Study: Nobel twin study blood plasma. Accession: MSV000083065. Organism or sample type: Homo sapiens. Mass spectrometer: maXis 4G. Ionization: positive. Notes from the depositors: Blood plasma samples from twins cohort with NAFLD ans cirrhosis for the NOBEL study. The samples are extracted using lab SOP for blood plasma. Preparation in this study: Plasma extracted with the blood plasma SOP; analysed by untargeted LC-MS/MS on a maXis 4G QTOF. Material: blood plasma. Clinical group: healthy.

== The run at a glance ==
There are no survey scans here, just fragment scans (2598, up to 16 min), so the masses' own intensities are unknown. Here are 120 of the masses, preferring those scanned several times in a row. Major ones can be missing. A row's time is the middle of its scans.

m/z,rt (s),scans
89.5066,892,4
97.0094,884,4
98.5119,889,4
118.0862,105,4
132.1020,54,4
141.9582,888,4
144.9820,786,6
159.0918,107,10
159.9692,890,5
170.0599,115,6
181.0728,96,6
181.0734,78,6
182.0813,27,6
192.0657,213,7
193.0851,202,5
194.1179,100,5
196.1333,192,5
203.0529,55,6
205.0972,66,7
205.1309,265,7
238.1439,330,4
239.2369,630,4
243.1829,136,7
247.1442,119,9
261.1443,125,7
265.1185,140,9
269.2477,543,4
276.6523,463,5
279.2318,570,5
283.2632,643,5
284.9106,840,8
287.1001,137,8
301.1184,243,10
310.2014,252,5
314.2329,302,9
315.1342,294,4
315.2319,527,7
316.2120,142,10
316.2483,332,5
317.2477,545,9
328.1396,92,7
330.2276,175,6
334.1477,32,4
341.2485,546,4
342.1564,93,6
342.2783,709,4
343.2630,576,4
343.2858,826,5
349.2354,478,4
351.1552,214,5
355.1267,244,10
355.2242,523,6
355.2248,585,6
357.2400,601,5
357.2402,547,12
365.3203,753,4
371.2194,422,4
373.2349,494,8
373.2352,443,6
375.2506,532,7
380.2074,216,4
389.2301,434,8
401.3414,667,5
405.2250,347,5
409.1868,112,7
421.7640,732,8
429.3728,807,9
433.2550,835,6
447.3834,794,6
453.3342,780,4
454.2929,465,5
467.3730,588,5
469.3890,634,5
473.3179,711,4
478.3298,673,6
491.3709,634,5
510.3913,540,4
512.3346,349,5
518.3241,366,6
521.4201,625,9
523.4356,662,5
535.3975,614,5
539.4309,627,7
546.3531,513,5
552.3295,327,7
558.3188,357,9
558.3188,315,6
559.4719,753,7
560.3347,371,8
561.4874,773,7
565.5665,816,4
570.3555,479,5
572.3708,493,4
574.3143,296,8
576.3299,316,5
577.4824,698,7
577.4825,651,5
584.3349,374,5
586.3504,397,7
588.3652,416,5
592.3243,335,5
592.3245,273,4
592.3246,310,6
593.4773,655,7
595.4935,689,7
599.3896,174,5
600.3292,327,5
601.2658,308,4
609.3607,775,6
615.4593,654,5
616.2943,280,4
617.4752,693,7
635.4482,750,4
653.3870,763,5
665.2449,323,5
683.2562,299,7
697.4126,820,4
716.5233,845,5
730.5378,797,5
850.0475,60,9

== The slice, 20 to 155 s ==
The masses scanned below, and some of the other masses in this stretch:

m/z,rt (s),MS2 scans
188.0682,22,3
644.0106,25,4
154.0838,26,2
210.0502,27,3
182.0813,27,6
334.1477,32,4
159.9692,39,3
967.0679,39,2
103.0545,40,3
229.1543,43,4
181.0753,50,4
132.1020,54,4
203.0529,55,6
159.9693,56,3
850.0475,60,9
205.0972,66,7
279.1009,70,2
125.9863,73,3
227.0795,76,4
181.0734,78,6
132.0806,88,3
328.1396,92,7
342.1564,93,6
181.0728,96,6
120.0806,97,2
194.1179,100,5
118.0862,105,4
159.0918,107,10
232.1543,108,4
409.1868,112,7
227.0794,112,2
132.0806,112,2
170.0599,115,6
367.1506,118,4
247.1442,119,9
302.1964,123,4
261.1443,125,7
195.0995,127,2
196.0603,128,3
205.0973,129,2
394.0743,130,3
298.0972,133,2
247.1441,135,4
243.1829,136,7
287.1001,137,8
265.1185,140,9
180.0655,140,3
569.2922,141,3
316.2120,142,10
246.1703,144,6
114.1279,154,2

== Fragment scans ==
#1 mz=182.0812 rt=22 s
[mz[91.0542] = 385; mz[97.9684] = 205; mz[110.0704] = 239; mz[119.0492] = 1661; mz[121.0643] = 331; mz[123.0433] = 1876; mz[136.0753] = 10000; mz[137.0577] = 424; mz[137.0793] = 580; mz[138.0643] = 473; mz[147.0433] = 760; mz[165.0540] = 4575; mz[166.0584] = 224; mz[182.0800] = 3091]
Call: Putatively Tyrosine (C9H11NO3, [M+H]+): c1cc(CC(N)C(=O)O)ccc1O. Class: Carboxylic acids and derivatives.
Assigned peaks:
91.0542 C7H7+ loss of C2H5NO3
119.0492 C8H7O+ loss of CH5NO2
121.0643 C8H9O+ loss of CH3NO2
123.0433 C7H7O2+ loss of C2H5NO
136.0753 C8H10NO+ loss of CH2O2
147.0433 C9H7O2+ loss of H2O + NH3
165.0540 C9H9O3+ loss of NH3
182.0800 precursor

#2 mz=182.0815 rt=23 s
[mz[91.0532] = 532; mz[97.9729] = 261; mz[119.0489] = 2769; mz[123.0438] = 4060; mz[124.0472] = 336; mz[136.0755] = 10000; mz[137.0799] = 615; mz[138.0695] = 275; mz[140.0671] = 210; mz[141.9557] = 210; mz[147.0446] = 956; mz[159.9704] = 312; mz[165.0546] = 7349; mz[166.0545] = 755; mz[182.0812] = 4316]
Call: Tyrosine, C9H11NO3, [M+H]+, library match (level 2). SMILES NC(Cc1ccc(O)cc1)C(=O)O. Class: Organic acids and derivatives > Carboxylic acids and derivatives.
Assigned peaks:
91.0532 C7H7+ loss of C2H5NO3
119.0489 C8H7O+ loss of CH5NO2
123.0438 C7H7O2+ loss of C2H5NO
136.0755 C8H10NO+ loss of CH2O2
147.0446 C9H7O2+ loss of H2O + NH3
165.0546 C9H9O3+ loss of NH3
182.0812 precursor

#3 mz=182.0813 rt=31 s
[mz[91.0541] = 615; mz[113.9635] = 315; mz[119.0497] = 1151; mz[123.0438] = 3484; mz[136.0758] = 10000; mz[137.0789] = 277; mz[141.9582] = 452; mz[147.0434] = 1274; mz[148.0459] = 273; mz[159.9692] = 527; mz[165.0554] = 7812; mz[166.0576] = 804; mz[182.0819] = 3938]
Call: Putatively Tyrosine (C9H11NO3, [M+H]+): NC(Cc1ccc(O)cc1)C(=O)O No standard was run, so an isomer is possible.
Assigned peaks:
91.0541 C7H7+ loss of C2H5NO3
119.0497 C8H7O+ loss of CH5NO2
123.0438 C7H7O2+ loss of C2H5NO
136.0758 C8H10NO+ loss of CH2O2
147.0434 C9H7O2+ loss of H2O + NH3
165.0554 C9H9O3+ loss of NH3
182.0819 precursor

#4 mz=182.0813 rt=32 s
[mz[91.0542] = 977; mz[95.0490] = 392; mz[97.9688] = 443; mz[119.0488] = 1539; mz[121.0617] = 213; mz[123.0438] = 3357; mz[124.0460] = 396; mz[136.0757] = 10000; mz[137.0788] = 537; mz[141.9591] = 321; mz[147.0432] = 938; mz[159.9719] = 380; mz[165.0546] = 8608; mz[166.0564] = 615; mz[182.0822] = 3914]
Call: The ion is C9H12NO3+. Confidence 1.00. Likely class: Carboxylic acids and derivatives.
Assigned peaks:
91.0542 C7H7+ loss of C2H5NO3
119.0488 C8H7O+ loss of CH5NO2
123.0438 C7H7O2+ loss of C2H5NO
136.0757 C8H10NO+ loss of CH2O2
147.0432 C9H7O2+ loss of H2O + NH3
165.0546 C9H9O3+ loss of NH3
182.0822 precursor

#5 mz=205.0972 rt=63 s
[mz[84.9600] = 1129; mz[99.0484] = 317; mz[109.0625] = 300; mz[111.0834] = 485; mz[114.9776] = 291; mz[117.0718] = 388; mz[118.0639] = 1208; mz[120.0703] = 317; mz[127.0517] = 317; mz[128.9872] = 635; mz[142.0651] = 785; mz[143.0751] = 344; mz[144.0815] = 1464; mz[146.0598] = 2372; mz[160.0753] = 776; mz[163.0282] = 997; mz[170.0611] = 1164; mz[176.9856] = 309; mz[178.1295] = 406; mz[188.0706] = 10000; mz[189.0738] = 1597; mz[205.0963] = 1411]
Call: Ion C11H13N2O2+, likely [M+H]+ of C11H12N2O2; structure open. Confidence 0.91.
Chance of each structure for C11H12N2O2 [M+H]+:
Tryptophan, NC(Cc1c[nH]c2ccccc12)C(=O)O (0.26)
2-(1H-indol-3-ylmethylamino)acetic acid, O=C(O)CNCc1c[nH]c2ccccc12 (0.24)
none of these (0.50)
Assigned peaks:
142.0651 C10H8N+ loss of CH5NO2
144.0815 C10H10N+ loss of CH3NO2
146.0598 C9H8NO+ loss of C2H5NO
160.0753 C10H10NO+ loss of CH3NO
188.0706 C11H10NO2+ loss of NH3
205.0963 precursor

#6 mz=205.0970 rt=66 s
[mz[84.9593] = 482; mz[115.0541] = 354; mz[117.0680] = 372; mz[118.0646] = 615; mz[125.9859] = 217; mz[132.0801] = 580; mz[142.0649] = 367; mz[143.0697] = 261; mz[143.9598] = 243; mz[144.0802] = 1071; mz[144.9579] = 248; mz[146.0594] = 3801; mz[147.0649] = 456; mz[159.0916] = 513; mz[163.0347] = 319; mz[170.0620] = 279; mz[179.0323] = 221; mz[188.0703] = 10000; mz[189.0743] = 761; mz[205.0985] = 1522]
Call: Tentative: Tryptophan (C11H12N2O2, [M+H]+), c1cccc2c(CC(N)C(=O)O)c[nH]c12, or a close isomer. Alternative with the same formula: O=C(O)CNCc1c[nH]c2ccccc12. Compound class: Organoheterocyclic compounds / Indoles and derivatives.
Assigned peaks:
115.0541 C9H7+ loss of C2H6N2O2
118.0646 C8H8N+ loss of C3H5NO2
132.0801 C9H10N+ loss of C2H3NO2
142.0649 C10H8N+ loss of CH5NO2
144.0802 C10H10N+ loss of CH3NO2
146.0594 C9H8NO+ loss of C2H5NO
159.0916 C10H11N2+ loss of CH2O2
188.0703 C11H10NO2+ loss of NH3
205.0985 precursor

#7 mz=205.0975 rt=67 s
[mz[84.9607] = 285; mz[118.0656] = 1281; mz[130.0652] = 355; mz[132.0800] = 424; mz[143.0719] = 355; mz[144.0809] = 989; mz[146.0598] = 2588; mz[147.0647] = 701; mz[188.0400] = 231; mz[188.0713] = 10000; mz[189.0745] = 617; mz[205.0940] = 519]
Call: C11H12N2O2, seen as [M+H]+. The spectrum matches Tryptophan, NC(Cc1c[nH]c2ccccc12)C(=O)O (MSI level 2). Alternative with the same formula: O=C(O)CNCc1c[nH]c2ccccc12. (Organoheterocyclic compounds / Indoles and derivatives).
Assigned peaks:
118.0656 C8H8N+ loss of C3H5NO2
130.0652 C9H8N+ loss of C2H5NO2
132.0800 C9H10N+ loss of C2H3NO2
144.0809 C10H10N+ loss of CH3NO2
146.0598 C9H8NO+ loss of C2H5NO
188.0713 C11H10NO2+ loss of NH3

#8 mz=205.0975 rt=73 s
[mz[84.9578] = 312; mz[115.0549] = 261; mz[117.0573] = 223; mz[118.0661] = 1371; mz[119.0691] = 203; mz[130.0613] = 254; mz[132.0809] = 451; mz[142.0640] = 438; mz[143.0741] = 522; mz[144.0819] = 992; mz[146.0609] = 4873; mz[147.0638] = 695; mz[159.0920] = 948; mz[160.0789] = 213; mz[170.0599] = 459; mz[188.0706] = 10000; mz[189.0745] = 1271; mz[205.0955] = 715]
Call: [M+H]+, C11H12N2O2, NC(Cc1c[nH]c2ccccc12)C(=O)O, Tryptophan [level 2] Ambiguous: O=C(O)CNCc1c[nH]c2ccccc12 fits too. Belongs to Indoles and derivatives.
Assigned peaks:
115.0549 C9H7+ loss of C2H6N2O2
132.0809 C9H10N+ loss of C2H3NO2
146.0609 C9H8NO+ loss of C2H5NO
159.0920 C10H11N2+ loss of CH2O2
170.0599 C11H8NO+ loss of H2O + NH3
188.0706 C11H10NO2+ loss of NH3
205.0955 precursor

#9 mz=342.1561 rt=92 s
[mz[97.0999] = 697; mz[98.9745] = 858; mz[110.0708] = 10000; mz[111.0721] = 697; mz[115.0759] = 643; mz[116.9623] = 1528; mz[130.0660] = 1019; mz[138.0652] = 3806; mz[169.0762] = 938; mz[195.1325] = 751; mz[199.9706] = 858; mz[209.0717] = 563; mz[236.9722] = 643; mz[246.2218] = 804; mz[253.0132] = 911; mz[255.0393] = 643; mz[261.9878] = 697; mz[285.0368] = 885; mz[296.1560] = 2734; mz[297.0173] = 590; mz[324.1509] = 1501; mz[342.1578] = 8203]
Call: The ion is C17H20N5O3+. Confidence 0.99.
Assigned peaks:
110.0708 C5H8N3+
115.0759 C6H11O2+
130.0660 C9H8N+
138.0652 C6H8N3O+
169.0762 C11H9N2+
209.0717 C13H9N2O+
342.1578 precursor

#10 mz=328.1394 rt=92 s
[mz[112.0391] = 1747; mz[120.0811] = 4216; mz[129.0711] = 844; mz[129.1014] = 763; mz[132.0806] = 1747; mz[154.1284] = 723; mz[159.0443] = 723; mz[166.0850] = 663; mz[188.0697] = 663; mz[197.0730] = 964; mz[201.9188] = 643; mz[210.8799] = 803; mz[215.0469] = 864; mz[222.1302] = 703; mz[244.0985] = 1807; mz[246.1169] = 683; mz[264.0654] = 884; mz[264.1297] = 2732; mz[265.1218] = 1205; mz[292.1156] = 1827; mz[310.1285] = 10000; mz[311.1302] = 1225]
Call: The ion is C15H22NO7+. Confidence 0.91.
Assigned peaks:
112.0391 C5H6NO2+
120.0811 C8H10N+
132.0806 C9H10N+
159.0443 C10H7O2+
310.1285 C15H20NO6+ loss of H2O

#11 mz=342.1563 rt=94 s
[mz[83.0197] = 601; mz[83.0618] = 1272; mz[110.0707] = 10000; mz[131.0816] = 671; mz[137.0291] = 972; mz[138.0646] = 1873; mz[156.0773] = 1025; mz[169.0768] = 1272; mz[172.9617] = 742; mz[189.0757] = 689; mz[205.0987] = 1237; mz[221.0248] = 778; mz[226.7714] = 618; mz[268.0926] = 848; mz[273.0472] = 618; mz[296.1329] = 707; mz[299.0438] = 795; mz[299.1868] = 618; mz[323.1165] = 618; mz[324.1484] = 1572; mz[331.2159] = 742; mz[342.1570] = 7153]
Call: The ion is C17H20N5O3+. Confidence 0.99.
Assigned peaks:
110.0707 C5H8N3+
131.0816 C5H11N2O2+
156.0773 C6H10N3O2+
169.0768 C11H9N2+
342.1570 precursor

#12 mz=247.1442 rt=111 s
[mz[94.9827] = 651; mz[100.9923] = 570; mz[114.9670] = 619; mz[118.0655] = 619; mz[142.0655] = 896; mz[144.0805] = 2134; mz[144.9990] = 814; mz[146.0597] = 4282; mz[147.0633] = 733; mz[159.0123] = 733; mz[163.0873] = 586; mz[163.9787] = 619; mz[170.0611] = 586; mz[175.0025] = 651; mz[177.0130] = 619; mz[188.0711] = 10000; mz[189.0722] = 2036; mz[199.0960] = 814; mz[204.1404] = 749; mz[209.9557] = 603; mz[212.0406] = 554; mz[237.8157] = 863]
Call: The ion is C14H19N2O2+. Confidence 1.00.
Assigned peaks:
118.0655 C8H8N+
142.0655 C10H8N+
144.0805 C10H10N+
146.0597 C9H8NO+
163.0873 C9H11N2O+ loss of C5H8O
188.0711 C11H10NO2+ loss of C3H9N

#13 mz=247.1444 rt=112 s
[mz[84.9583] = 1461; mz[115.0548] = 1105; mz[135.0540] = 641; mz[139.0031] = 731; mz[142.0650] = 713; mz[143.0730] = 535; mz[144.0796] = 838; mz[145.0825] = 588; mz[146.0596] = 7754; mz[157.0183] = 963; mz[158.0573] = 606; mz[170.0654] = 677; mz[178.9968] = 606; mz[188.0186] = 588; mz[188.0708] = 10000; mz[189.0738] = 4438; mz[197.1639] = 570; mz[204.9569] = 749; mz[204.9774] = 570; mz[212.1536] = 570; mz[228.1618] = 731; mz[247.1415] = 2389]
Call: The ion is C14H19N2O2+. Confidence 0.99.
Assigned peaks:
115.0548 C9H7+
142.0650 C10H8N+
146.0596 C9H8NO+
188.0708 C11H10NO2+ loss of C3H9N
247.1415 precursor

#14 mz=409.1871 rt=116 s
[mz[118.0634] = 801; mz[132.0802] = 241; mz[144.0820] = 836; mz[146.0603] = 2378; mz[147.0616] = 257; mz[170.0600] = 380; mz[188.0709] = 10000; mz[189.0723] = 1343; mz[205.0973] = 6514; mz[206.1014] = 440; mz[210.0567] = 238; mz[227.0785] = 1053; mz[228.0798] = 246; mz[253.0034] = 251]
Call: The ion is C22H25N4O4+. Confidence 0.99. Likely class: Indoles and derivatives.
Assigned peaks:
146.0603 C9H8NO+
188.0709 C11H10NO2+
205.0973 C11H13N2O2+

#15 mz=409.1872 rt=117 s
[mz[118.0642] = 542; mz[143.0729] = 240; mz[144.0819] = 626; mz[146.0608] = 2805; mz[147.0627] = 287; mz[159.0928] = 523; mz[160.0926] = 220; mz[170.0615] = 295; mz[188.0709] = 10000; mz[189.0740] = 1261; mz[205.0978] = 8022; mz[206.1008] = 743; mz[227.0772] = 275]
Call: The ion is C22H25N4O4+. Confidence 0.99. Likely class: Indoles and derivatives.
Assigned peaks:
118.0642 C8H8N+
146.0608 C9H8NO+
188.0709 C11H10NO2+
205.0978 C11H13N2O2+

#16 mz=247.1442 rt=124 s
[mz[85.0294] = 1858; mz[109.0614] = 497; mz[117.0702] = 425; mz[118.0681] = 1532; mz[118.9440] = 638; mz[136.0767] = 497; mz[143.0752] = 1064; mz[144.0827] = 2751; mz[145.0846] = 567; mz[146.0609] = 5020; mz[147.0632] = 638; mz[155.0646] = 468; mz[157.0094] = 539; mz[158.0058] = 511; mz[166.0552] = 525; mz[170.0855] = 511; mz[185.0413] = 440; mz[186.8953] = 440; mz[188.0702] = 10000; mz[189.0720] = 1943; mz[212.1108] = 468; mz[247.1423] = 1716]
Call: The ion is C14H19N2O2+. Confidence 1.00.
Assigned peaks:
117.0702 C9H9+
146.0609 C9H8NO+
188.0702 C11H10NO2+ loss of C3H9N
247.1423 precursor

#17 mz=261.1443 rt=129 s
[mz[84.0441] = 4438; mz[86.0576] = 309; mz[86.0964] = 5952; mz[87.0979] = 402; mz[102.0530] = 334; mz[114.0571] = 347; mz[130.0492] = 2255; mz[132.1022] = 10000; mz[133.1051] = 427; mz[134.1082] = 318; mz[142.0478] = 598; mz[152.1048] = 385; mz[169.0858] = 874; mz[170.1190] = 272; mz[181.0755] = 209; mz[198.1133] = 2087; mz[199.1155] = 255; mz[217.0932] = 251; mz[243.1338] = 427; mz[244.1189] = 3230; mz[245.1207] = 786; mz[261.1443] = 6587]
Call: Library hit: gamma-Glutamylleucine; C11H20N2O5; [M+H]+; CC(C)CC(N=C(O)CCC(N)C(=O)O)C(=O)O. Isomers are not excluded. (Organic acids and derivatives / Carboxylic acids and derivatives).
Assigned peaks:
84.0441 C4H6NO+
86.0964 C5H12N+
130.0492 C5H8NO3+
132.1022 C6H14NO2+
169.0858 C9H13O3+ loss of C2H8N2O2
198.1133 C10H16NO3+ loss of CH5NO2
243.1338 C11H19N2O4+ loss of H2O
261.1443 precursor

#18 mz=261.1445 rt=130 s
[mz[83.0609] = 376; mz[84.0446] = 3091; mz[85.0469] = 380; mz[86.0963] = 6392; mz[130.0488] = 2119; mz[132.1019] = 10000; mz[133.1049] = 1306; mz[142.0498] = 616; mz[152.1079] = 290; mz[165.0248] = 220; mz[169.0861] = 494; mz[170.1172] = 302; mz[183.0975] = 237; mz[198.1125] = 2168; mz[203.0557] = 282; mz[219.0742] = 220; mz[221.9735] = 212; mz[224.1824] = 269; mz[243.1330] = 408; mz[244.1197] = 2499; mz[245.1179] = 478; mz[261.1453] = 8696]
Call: gamma-Glutamylleucine, C11H20N2O5, [M+H]+, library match (level 2). SMILES CC(C)CC(N=C(O)CCC(N)C(=O)O)C(=O)O Regioisomers cannot be ruled out by MS2. Class: Carboxylic acids and derivatives.
Assigned peaks:
84.0446 C4H6NO+
86.0963 C5H12N+
132.1019 C6H14NO2+
142.0498 C6H8NO3+
169.0861 C9H13O3+ loss of C2H8N2O2
170.1172 C9H16NO2+ loss of C2H5NO3
198.1125 C10H16NO3+ loss of CH5NO2
243.1330 C11H19N2O4+ loss of H2O
261.1453 precursor

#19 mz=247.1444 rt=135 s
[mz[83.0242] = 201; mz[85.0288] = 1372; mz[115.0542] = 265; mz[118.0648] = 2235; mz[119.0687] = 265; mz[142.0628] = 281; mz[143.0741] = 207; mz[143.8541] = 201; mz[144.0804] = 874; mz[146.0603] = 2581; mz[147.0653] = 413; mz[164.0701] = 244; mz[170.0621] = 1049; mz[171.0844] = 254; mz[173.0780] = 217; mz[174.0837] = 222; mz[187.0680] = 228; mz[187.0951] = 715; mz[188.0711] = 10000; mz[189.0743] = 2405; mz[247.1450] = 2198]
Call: The ion is C14H19N2O2+. Confidence 1.00. Likely class: Carboxylic acids and derivatives.
Assigned peaks:
85.0288 C4H5O2+
118.0648 C8H8N+
144.0804 C10H10N+
146.0603 C9H8NO+
188.0711 C11H10NO2+ loss of C3H9N
247.1450 precursor

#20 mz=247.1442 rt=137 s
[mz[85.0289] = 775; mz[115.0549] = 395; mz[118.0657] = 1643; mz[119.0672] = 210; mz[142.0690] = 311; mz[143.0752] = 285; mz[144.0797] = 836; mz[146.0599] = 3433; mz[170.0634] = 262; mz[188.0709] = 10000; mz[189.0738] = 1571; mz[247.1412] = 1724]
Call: The ion is C14H19N2O2+. Confidence 1.00. Likely class: Carboxylic acids and derivatives.
Assigned peaks:
85.0289 C4H5O2+
118.0657 C8H8N+
144.0797 C10H10N+
146.0599 C9H8NO+
188.0709 C11H10NO2+ loss of C3H9N
247.1412 precursor

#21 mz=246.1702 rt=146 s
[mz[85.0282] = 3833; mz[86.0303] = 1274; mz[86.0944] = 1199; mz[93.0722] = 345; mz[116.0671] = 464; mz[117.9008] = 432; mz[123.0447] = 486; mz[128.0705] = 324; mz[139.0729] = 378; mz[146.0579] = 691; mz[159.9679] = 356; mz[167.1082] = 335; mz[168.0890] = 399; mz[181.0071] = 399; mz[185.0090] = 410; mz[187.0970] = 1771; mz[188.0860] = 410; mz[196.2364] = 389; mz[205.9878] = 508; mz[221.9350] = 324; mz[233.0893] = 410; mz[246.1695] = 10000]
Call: The ion is C12H24NO4+. Confidence 0.97.
Assigned peaks:
85.0282 C4H5O2+
123.0447 C7H7O2+
128.0705 C6H10NO2+
187.0970 C9H15O4+ loss of C3H9N
246.1695 precursor

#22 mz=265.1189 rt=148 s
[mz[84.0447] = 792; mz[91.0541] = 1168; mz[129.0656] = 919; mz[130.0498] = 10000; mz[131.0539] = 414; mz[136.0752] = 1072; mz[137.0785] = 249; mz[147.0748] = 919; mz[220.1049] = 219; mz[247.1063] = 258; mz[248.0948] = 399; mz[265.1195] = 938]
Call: Phenylacetylglutamine, C13H16N2O4, [M+H]+, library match (level 2). SMILES NC(=O)CCC(NC(=O)Cc1ccccc1)C(=O)O Regioisomers cannot be ruled out by MS2. Compound class: Organic acids and derivatives > Carboxylic acids and derivatives.
Assigned peaks:
84.0447 C4H6NO+
91.0541 C7H7+ benzyl/tropylium
129.0656 C5H9N2O2+
130.0498 C5H8NO3+ from *C(CCC(N)=O)C(=O)O
136.0752 C8H10NO+ from *NC(=O)Cc1ccccc1
265.1195 precursor

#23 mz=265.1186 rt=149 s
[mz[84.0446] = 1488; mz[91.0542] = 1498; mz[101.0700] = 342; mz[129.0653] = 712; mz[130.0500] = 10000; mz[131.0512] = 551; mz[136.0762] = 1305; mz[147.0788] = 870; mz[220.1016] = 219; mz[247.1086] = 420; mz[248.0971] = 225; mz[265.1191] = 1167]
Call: [M+H]+ of Phenylacetylglutamine (C13H16N2O4); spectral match. NC(=O)CCC(NC(=O)Cc1ccccc1)C(=O)O Stereochemistry is not determined. Belongs to Organic acids and derivatives > Carboxylic acids and derivatives.
Assigned peaks:
84.0446 C4H6NO+
91.0542 C7H7+ benzyl/tropylium
101.0700 C4H9N2O+
129.0653 C5H9N2O2+
130.0500 C5H8NO3+ from *C(CCC(N)=O)C(=O)O
136.0762 C8H10NO+ from *NC(=O)Cc1ccccc1
265.1191 precursor

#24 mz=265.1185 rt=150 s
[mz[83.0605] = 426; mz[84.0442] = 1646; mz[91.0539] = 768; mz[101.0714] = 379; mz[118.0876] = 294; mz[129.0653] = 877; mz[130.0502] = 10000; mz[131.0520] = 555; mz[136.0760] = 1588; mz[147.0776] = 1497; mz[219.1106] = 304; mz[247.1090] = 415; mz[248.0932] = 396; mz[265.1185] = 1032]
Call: Level 2: Phenylacetylglutamine | C13H16N2O4 | [M+H]+ | C(=O)(O)C(CCC(N)=O)NC(=O)Cc1ccccc1 Stereochemistry is not determined.
Assigned peaks:
83.0605 C4H7N2+
84.0442 C4H6NO+
91.0539 C7H7+ benzyl/tropylium
101.0714 C4H9N2O+
129.0653 C5H9N2O2+
130.0502 C5H8NO3+ from *C(CCC(N)=O)C(=O)O
136.0760 C8H10NO+ from *NC(=O)Cc1ccccc1
265.1185 precursor

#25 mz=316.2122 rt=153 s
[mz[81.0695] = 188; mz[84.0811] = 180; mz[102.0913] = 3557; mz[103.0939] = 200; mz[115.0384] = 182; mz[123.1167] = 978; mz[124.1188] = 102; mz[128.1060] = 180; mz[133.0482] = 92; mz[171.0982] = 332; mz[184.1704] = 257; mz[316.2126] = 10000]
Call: Ion C16H30NO5+, likely [M+H]+ of C16H29NO5; structure open. Confidence 0.91. Likely class: Fatty Acyls.
Chance of each structure for C16H29NO5 [M+H]+:
COC(=O)CCC(=O)OCCN1C(C)(C)CC(O)CC1(C)C (0.10)
CC1(C)CC(OC(=O)CCCC(=O)O)CC(C)(C)N1CCO (in silico) (0.03)
COC(=O)CCC(=O)OC1CC(C)(C)N(CCO)C(C)(C)C1 (in silico) (0.03)
none of these (0.84)
Assigned peaks:
81.0695 C6H9+
84.0811 C5H10N+
102.0913 C5H12NO+
115.0384 C5H7O3+
123.1167 C9H15+
128.1060 C7H14NO+
184.1704 C11H22NO+
316.2126 precursor

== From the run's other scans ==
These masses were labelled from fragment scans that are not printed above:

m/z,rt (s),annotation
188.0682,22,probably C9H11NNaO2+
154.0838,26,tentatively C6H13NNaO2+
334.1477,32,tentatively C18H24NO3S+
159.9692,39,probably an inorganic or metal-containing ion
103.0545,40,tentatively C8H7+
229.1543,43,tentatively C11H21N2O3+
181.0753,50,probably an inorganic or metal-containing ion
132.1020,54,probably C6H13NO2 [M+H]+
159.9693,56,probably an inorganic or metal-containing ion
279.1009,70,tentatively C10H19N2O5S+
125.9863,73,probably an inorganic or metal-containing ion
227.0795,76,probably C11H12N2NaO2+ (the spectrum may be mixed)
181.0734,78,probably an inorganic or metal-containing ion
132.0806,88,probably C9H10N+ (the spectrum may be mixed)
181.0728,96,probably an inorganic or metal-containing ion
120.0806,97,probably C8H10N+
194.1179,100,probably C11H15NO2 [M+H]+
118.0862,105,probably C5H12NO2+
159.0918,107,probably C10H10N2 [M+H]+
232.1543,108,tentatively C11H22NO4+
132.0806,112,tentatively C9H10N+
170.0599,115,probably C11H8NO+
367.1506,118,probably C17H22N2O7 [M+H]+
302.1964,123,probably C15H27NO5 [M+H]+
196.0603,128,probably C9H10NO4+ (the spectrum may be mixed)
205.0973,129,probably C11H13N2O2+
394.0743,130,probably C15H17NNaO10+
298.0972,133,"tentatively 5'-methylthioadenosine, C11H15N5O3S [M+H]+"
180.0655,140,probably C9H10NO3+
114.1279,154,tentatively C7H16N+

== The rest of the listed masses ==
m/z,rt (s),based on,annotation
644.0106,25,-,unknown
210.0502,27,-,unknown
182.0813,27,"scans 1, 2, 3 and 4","putatively Tyrosine, C9H11NO3 [M+H]+"
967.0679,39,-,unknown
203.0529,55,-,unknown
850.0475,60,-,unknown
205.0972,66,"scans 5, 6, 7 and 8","putatively Tryptophan or an isomer, C11H12N2O2 [M+H]+"
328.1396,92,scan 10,C15H22NO7+
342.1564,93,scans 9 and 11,C17H20N5O3+
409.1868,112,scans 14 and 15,C22H25N4O4+
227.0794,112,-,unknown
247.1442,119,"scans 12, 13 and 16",C14H19N2O2+
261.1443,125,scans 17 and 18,"putatively gamma-Glutamylleucine or an isomer, C11H20N2O5 [M+H]+"
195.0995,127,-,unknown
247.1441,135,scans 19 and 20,C14H19N2O2+
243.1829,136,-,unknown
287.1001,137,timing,probably [M+Na]+ of the molecule that gives 265.1185 (putatively Phenylacetylglutamine)
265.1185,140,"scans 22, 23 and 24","putatively Phenylacetylglutamine, C13H16N2O4 [M+H]+"
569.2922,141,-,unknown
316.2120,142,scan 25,probably C16H29NO5 [M+H]+
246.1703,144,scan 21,C12H24NO4+

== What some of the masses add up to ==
- At 140 s, 2 masses probably come from one molecule, putatively Phenylacetylglutamine (C13H16N2O4): 265.1185 [M+H]+ and 287.1001 [M+Na]+.